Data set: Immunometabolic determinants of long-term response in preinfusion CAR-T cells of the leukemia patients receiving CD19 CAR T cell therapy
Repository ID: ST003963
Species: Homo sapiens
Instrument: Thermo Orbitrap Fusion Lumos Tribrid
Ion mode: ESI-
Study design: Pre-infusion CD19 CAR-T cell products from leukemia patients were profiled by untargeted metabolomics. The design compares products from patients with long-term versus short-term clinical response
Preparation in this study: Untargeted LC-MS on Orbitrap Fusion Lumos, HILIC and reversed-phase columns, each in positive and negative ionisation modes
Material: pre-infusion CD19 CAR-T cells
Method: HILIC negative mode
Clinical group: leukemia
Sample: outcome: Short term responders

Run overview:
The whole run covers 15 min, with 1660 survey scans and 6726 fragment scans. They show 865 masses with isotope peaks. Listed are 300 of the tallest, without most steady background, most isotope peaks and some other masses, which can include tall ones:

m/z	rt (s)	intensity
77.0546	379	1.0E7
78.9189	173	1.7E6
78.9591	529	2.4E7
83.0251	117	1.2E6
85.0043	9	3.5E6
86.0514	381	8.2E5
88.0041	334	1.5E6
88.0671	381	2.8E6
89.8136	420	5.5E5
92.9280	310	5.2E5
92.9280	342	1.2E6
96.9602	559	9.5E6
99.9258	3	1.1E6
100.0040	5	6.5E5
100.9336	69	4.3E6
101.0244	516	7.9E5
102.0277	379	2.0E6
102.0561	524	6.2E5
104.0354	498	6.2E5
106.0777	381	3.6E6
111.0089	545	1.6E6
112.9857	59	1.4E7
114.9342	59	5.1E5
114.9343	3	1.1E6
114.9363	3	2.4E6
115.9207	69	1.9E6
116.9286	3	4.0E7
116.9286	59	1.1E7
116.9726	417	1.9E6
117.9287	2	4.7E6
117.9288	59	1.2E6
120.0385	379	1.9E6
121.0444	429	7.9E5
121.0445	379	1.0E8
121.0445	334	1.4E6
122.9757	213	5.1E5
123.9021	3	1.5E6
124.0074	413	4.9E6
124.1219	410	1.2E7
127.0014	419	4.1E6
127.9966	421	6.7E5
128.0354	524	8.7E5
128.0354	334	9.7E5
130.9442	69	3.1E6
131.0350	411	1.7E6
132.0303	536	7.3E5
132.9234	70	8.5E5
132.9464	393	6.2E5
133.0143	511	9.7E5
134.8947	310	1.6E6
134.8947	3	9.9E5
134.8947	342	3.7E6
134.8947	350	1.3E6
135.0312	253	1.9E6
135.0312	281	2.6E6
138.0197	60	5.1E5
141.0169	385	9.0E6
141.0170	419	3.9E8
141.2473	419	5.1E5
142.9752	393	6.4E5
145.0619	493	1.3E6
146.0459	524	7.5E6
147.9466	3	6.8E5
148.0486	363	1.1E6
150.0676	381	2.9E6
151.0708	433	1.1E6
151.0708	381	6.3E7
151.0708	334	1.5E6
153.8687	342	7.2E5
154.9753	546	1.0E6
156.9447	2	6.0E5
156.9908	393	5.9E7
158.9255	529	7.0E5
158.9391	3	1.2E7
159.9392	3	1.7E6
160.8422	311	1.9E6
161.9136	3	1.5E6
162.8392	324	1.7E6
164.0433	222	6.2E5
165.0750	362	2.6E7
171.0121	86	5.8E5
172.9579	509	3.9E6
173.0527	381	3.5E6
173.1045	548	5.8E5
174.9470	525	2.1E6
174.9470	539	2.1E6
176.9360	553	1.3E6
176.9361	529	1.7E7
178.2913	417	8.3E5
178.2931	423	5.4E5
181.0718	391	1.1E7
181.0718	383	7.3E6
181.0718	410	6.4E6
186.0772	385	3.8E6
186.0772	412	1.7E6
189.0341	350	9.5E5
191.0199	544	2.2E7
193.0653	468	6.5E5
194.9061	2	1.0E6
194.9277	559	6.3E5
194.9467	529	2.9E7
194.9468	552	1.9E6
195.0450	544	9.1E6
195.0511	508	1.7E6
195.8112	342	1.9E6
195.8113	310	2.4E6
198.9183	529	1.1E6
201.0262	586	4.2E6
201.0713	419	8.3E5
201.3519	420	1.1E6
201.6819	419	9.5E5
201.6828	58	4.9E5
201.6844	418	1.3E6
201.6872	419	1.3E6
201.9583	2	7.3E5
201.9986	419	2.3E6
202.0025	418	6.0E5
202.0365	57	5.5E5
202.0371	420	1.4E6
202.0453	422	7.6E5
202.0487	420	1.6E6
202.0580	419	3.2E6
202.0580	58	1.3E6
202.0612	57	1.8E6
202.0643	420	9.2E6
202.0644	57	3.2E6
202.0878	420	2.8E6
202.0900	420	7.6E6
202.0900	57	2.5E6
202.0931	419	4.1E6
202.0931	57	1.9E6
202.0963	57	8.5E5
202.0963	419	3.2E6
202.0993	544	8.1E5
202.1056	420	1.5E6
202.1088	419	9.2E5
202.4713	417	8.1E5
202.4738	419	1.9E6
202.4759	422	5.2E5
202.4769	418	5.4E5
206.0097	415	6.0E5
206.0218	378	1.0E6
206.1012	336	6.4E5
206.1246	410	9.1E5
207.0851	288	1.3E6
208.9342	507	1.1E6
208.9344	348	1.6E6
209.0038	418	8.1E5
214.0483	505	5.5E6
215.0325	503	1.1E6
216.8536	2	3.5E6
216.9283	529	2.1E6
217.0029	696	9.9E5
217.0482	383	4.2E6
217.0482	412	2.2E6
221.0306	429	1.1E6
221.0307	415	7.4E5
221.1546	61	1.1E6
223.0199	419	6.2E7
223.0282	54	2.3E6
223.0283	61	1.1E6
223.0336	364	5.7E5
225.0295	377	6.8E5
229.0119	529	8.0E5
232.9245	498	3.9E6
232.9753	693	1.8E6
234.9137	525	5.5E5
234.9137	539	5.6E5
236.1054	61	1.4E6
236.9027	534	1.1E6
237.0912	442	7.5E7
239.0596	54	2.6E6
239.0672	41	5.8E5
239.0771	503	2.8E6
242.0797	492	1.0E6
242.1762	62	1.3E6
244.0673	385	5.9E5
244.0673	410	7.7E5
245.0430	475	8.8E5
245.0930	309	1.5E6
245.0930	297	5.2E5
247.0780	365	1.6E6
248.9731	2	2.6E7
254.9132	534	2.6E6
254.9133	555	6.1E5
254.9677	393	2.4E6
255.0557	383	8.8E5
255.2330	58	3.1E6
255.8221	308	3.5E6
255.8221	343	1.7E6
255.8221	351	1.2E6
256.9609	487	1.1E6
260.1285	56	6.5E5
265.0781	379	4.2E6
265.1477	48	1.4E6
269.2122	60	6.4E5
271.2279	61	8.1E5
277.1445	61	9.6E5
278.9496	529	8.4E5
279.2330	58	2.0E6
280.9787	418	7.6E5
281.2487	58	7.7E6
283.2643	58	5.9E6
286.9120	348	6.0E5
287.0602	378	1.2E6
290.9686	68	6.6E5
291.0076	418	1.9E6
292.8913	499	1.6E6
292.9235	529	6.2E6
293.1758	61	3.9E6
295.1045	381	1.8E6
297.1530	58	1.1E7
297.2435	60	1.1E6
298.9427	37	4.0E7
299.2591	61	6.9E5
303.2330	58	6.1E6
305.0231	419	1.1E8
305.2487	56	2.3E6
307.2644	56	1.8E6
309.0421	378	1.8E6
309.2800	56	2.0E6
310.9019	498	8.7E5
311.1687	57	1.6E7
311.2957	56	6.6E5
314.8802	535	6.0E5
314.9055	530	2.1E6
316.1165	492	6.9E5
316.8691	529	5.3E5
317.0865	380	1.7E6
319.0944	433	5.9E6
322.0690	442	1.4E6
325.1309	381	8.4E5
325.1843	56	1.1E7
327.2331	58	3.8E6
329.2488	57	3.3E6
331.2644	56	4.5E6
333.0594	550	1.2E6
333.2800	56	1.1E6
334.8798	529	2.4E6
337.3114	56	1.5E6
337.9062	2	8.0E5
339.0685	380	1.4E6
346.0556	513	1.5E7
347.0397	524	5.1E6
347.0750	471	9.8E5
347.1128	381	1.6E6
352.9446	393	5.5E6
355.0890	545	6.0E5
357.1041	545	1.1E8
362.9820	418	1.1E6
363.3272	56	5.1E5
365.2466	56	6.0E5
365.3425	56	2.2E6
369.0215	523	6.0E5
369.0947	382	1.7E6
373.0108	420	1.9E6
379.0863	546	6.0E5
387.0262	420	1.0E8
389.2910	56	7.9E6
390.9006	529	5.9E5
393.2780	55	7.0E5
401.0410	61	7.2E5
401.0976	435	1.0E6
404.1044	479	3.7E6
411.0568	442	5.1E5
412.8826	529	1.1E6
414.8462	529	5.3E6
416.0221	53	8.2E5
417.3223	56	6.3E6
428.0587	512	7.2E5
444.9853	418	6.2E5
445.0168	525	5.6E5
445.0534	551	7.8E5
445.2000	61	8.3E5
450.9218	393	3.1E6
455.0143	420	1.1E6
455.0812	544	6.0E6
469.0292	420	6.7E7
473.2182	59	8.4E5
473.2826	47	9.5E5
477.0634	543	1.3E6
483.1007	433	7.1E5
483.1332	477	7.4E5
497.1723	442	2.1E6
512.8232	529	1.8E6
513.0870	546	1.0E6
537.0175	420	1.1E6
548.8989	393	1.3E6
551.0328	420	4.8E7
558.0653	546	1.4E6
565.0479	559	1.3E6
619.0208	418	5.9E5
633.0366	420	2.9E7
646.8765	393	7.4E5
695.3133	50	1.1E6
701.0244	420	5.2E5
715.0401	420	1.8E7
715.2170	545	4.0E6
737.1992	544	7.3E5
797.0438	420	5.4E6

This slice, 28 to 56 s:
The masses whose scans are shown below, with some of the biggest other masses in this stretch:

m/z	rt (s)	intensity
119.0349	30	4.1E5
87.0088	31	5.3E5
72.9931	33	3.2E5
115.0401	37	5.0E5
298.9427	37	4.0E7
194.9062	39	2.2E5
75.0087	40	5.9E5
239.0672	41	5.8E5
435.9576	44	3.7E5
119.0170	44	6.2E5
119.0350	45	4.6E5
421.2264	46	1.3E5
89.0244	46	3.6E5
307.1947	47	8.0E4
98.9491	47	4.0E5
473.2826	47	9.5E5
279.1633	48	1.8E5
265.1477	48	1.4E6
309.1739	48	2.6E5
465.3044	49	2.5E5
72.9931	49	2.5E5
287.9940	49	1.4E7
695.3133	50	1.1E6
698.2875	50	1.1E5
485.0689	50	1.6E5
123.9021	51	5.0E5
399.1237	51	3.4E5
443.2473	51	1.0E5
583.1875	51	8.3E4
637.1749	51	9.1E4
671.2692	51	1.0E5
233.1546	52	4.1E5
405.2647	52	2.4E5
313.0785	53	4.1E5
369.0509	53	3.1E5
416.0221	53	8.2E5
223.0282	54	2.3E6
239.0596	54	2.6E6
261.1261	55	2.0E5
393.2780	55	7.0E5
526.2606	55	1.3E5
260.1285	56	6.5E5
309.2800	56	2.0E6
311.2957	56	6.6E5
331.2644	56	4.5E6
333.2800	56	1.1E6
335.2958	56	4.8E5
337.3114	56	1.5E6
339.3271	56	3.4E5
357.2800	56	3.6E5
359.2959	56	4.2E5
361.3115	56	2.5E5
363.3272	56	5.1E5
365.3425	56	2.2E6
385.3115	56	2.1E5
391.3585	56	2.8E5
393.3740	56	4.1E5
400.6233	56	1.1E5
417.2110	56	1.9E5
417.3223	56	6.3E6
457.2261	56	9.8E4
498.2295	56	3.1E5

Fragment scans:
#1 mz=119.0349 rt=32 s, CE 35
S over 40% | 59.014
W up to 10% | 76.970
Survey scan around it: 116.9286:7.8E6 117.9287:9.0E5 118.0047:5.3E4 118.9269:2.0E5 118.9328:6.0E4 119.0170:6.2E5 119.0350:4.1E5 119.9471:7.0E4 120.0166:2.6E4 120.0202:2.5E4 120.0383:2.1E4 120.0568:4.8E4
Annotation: Composition C4H7O4-; not identified further. (p = 1.00) The spectrum may be mixed.
Annotated peaks: m/z 59.014 C2H3O2- loss of C2H4O2

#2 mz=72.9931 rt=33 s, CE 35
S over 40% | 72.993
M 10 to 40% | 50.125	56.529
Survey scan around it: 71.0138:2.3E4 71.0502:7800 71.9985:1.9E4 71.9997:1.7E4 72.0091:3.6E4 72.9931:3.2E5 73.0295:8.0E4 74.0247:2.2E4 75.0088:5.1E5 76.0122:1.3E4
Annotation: Composition C2HO3-; not identified further. A better scan would help confirm this.

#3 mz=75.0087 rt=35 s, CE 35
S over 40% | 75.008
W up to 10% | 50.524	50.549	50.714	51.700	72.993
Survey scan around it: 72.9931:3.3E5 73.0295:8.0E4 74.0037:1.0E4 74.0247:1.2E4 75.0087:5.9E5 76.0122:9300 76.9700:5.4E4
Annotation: Composition C2H3O3-; not identified further. A better scan would help confirm this.

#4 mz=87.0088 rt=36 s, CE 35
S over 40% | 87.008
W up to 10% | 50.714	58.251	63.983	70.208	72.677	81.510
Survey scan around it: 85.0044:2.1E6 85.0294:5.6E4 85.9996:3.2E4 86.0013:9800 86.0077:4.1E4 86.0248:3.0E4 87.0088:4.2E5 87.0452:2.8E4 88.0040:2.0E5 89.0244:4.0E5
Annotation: Composition C3H3O3-; not identified further. A better scan would help confirm this.

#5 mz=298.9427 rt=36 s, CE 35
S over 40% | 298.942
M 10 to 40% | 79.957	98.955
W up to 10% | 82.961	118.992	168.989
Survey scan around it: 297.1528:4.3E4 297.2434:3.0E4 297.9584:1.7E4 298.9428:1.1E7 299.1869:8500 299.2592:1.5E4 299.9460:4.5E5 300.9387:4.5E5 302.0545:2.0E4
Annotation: Likely inorganic or metal-containing ion. (p = 0.80)

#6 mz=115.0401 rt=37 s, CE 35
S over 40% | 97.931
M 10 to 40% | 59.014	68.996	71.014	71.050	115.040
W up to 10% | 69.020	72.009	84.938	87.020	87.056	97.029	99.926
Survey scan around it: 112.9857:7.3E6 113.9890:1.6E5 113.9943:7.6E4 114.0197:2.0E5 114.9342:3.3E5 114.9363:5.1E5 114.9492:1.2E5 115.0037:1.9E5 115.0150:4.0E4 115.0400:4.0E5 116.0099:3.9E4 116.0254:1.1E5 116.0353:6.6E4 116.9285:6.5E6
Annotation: Composition C5H7O3-; not identified further. The spectrum may be mixed.

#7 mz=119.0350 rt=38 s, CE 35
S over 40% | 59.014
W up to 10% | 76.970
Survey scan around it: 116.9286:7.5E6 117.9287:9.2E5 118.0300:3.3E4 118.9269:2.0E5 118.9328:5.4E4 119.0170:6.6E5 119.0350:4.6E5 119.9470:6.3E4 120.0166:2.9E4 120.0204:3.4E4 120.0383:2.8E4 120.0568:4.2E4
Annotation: Composition C4H7O4-; not identified further. (p = 1.00) The spectrum may be mixed.
Annotated peaks: m/z 59.014 C2H3O2- loss of C2H4O2

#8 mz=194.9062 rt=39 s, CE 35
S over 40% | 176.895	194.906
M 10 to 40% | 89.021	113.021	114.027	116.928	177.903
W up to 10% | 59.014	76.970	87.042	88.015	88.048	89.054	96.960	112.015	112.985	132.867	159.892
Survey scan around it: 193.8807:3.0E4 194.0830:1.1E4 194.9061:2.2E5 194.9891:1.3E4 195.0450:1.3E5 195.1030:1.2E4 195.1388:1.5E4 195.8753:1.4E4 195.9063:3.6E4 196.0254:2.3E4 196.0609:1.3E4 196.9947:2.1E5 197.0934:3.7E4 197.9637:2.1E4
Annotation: Likely metal adduct ion. (p = 0.85)

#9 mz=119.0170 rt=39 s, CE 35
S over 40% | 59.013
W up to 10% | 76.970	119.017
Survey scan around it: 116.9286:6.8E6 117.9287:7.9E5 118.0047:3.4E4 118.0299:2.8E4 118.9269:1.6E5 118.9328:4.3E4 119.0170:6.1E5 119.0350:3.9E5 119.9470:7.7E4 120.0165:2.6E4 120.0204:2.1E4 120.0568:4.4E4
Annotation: Likely formula C4H8O2S ([M-H]-, ion C4H7O2S-). (p = 0.89) The spectrum may be mixed.
Annotated peaks: m/z 119.017 precursor; m/z 59.013 C2H3O2- loss of C2H4S
Structure candidates for C4H8O2S [M-H]-, most likely first: 3-(Methylthio)propionic acid, CSCCC(=O)O (0.21); 2-sulfanylethyl acetate, CC(=O)OCCS (0.03); not listed (0.76)

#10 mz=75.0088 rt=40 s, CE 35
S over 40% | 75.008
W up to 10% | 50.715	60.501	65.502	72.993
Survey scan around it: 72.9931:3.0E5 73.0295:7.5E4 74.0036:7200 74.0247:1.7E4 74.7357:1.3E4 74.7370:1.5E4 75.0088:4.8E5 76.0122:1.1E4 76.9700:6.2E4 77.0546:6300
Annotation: Ion formula probably C2H3O3-. A better scan would help confirm this.

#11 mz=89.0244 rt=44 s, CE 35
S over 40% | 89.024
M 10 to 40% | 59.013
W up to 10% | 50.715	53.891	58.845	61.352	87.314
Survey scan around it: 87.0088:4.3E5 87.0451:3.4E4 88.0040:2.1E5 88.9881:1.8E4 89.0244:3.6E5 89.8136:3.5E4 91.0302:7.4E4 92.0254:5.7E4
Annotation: Likely formula C3H6O3 ([M-H]-, ion C3H5O3-). A better scan would help confirm this. (p = 0.91).
Annotated peaks: m/z 89.024 precursor; m/z 59.013 C2H3O2- loss of CH2O
Structure candidates for C3H6O3 [M-H]-, most likely first: 3-hydroxypropionic acid, O=C(O)CCO (0.32); Methoxyacetic acid, COCC(=O)O (0.10); 2-methyloxirane-2,3-diol, CC1(O)OC1O (0.07); not listed (0.51)

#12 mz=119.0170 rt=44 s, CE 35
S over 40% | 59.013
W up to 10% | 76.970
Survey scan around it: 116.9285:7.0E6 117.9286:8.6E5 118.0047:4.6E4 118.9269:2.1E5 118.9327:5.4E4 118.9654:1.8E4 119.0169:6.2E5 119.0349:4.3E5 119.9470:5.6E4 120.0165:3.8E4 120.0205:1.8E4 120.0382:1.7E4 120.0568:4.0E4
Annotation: Likely formula C4H8O2S ([M-H]-, ion C4H7O2S-). (p = 0.89) The spectrum may be mixed.
Annotated peaks: m/z 59.013 C2H3O2- loss of C2H4S
Structure candidates for C4H8O2S [M-H]-, most likely first: 3-(Methylthio)propionic acid, CSCCC(=O)O (0.21); 2-sulfanylethyl acetate, CC(=O)OCCS (0.03); not listed (0.76)

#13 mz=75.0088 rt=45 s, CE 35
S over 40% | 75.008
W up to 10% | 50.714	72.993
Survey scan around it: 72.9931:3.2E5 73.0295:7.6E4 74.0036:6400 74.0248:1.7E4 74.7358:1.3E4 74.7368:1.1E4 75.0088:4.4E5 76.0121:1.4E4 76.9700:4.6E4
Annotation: Composition C2H3O3-; not identified further. A better scan would help confirm this.

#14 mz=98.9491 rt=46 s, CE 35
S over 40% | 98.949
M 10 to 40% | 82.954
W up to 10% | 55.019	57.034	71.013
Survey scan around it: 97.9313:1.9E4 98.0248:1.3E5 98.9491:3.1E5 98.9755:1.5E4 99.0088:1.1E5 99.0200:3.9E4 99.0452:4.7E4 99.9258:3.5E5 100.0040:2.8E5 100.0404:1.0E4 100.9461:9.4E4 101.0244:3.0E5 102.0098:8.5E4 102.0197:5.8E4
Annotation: Likely inorganic or metal-containing ion. (p = 0.80)

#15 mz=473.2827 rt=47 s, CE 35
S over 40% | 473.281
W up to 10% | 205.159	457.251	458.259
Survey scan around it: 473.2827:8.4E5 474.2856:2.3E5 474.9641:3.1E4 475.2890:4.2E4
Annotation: Likely formula C28H43O4P ([M-H]-, ion C28H42O4P-). A better scan would help confirm this. (p = 0.92).
Annotated peaks: m/z 473.281 precursor; m/z 458.259 C27H39O4P-•; m/z 457.251 C27H38O4P- loss of CH4; m/z 205.159 C14H21O-
Structure candidates for C28H43O4P [M-H]-, most likely first: bis(2,4-ditert-butylphenyl) hydrogen phosphate, CC(C)(C)c1ccc(OP(=O)(O)Oc2ccc(C(C)(C)C)cc2C(C)(C)C)c(C(C)(C)C)c1 (0.39); bis(3,5-ditert-butyl-4-hydroxyphenyl)phosphinic acid, CC(C)(C)c1cc(P(=O)(O)c2cc(C(C)(C)C)c(O)c(C(C)(C)C)c2)cc(C(C)(C)C)c1O (0.10); bis(3,5-ditert-butylphenyl) hydrogen phosphate, CC(C)(C)c1cc(OP(=O)(O)Oc2cc(C(C)(C)C)cc(C(C)(C)C)c2)cc(C(C)(C)C)c1 (0.04); not listed (0.47)

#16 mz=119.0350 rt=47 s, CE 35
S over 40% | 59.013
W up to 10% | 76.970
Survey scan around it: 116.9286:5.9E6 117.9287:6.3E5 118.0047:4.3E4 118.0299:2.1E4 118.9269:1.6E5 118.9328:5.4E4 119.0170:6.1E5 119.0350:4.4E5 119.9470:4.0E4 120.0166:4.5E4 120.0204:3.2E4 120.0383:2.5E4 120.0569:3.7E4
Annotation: Composition C4H7O4-; not identified further. (p = 1.00) The spectrum may be mixed.
Annotated peaks: m/z 59.013 C2H3O2- loss of C2H4O2

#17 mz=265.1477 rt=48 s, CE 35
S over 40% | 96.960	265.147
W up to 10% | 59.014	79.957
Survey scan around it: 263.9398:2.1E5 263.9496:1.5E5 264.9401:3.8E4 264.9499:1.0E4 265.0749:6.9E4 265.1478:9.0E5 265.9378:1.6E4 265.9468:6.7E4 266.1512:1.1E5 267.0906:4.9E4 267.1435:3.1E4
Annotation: Likely Dodecyl sulfate, CCCCCCCCCCCCOS(=O)(=O)O or a close isomer (C12H26O4S, [M-H]-). (p = 0.80). Likely class: Organic sulfuric acids and derivatives.
Annotated peaks: m/z 265.147 precursor; m/z 96.960 HO4S- loss of C12H24

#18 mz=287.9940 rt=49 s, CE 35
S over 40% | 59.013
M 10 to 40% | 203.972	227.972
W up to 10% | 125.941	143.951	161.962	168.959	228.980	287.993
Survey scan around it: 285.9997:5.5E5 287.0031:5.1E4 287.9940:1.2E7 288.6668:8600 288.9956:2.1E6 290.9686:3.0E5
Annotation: Mass differences fit C2H4O2 to 227.972. Fragments with one fitting formula: 59.013 C2H3O2-. No formula scored well. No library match.

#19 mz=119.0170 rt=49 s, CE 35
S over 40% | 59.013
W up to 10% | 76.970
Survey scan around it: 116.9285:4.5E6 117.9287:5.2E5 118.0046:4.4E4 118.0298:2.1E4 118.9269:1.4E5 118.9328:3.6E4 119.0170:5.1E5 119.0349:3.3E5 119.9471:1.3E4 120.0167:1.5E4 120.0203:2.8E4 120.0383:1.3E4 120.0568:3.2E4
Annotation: Likely formula C4H8O2S ([M-H]-, ion C4H7O2S-). (p = 0.89) The spectrum may be mixed.
Annotated peaks: m/z 59.013 C2H3O2- loss of C2H4S
Structure candidates for C4H8O2S [M-H]-, most likely first: 3-(Methylthio)propionic acid, CSCCC(=O)O (0.21); 2-sulfanylethyl acetate, CC(=O)OCCS (0.03); not listed (0.76)

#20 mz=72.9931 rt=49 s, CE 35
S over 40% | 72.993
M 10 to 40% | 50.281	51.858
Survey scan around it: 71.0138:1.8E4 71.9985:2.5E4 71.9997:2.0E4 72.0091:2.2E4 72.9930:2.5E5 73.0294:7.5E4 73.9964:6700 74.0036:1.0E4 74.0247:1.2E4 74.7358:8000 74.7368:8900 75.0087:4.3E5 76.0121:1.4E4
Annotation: Composition C2HO3-; not identified further. Possibly formed in the source.

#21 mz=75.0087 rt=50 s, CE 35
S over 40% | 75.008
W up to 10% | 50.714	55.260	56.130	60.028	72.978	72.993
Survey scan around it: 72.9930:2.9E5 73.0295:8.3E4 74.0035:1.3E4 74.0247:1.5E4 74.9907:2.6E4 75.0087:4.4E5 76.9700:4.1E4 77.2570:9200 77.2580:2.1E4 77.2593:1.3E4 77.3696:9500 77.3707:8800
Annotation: Likely formula C2H4O3 ([M-H]-, ion C2H3O3-).

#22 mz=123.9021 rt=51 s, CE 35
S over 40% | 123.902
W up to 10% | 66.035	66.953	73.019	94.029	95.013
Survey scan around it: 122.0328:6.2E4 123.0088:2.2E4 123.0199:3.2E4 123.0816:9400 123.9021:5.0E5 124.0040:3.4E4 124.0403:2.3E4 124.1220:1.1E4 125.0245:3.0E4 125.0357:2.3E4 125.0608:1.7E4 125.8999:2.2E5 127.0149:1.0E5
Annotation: No formula scored well. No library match.

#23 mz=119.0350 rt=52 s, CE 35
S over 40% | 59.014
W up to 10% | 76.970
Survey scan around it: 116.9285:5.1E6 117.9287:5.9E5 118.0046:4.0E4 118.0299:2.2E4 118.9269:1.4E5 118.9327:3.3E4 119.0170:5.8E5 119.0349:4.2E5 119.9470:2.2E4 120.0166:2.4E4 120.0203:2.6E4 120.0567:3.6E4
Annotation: Composition C4H7O4-; not identified further. (p = 1.00) The spectrum may be mixed.
Annotated peaks: m/z 59.014 C2H3O2- loss of C2H4O2

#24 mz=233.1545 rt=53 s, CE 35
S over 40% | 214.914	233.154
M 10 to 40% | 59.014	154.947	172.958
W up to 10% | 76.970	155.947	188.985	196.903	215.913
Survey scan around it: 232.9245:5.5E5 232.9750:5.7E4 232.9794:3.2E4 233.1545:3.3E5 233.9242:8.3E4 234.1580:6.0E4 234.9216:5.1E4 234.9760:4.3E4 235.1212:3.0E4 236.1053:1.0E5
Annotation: Likely inorganic or metal-containing ion. (p = 0.80) The spectrum may be mixed.

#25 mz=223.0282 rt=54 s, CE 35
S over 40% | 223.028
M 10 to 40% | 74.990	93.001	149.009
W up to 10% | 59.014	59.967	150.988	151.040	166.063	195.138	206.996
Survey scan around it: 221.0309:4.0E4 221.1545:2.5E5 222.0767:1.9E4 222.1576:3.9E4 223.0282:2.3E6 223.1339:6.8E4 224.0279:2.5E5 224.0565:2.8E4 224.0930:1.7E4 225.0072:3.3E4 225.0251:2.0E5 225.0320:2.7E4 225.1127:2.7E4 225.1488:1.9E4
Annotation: Formula only (level 4): ion C7H11O6S-; adduct uncertain.
Annotated peaks: m/z 223.028 precursor; m/z 206.996 C6H7O6S- loss of CH4; m/z 149.009 C4H5O6- loss of C3H6S; m/z 93.001 C2H5O2S- loss of C5H6O4; m/z 74.990 C2H3OS- loss of C5H8O5

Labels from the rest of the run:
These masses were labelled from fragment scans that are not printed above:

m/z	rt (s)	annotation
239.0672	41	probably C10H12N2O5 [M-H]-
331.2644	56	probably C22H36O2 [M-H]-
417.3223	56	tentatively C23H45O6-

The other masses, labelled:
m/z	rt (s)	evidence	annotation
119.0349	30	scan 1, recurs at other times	C4H7O4- (the spectrum may be mixed) (perhaps background, or a peak's tail)
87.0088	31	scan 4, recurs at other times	probably C3H3O3- (perhaps background, or a peak's tail)
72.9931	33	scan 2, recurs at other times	probably C2HO3- (perhaps background, or a peak's tail)
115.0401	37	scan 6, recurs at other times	probably C5H7O3- (the spectrum may be mixed) (perhaps background, or a peak's tail)
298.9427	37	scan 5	probably an inorganic or metal-containing ion
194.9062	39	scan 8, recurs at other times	probably a metal adduct ion (perhaps background, or a peak's tail)
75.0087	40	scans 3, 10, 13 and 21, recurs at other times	probably C2H4O3 [M-H]- (perhaps background, or a peak's tail)
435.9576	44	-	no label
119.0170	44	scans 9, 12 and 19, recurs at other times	probably C4H8O2S [M-H]- (the spectrum may be mixed) (perhaps background, or a peak's tail)
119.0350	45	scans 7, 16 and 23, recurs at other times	C4H7O4- (the spectrum may be mixed) (perhaps background, or a peak's tail)
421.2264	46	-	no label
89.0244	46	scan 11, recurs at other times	probably C3H6O3 [M-H]- (perhaps background, or a peak's tail)
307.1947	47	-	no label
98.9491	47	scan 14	probably an inorganic or metal-containing ion
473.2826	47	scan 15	probably C28H43O4P [M-H]-
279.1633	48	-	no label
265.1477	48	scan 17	likely Dodecyl sulfate or an isomer, C12H26O4S [M-H]-, usually a lab contaminant
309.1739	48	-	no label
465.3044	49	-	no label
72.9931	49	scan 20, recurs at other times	probably C2HO3- (perhaps background, or a peak's tail)
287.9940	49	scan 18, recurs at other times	no label (perhaps background, or a peak's tail)
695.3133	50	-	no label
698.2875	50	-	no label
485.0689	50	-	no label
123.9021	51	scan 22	no label
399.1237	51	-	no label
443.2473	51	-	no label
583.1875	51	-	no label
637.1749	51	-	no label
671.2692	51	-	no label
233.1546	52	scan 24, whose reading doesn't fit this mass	no label
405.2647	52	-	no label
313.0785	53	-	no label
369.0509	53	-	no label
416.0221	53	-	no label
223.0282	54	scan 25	C7H11O6S-
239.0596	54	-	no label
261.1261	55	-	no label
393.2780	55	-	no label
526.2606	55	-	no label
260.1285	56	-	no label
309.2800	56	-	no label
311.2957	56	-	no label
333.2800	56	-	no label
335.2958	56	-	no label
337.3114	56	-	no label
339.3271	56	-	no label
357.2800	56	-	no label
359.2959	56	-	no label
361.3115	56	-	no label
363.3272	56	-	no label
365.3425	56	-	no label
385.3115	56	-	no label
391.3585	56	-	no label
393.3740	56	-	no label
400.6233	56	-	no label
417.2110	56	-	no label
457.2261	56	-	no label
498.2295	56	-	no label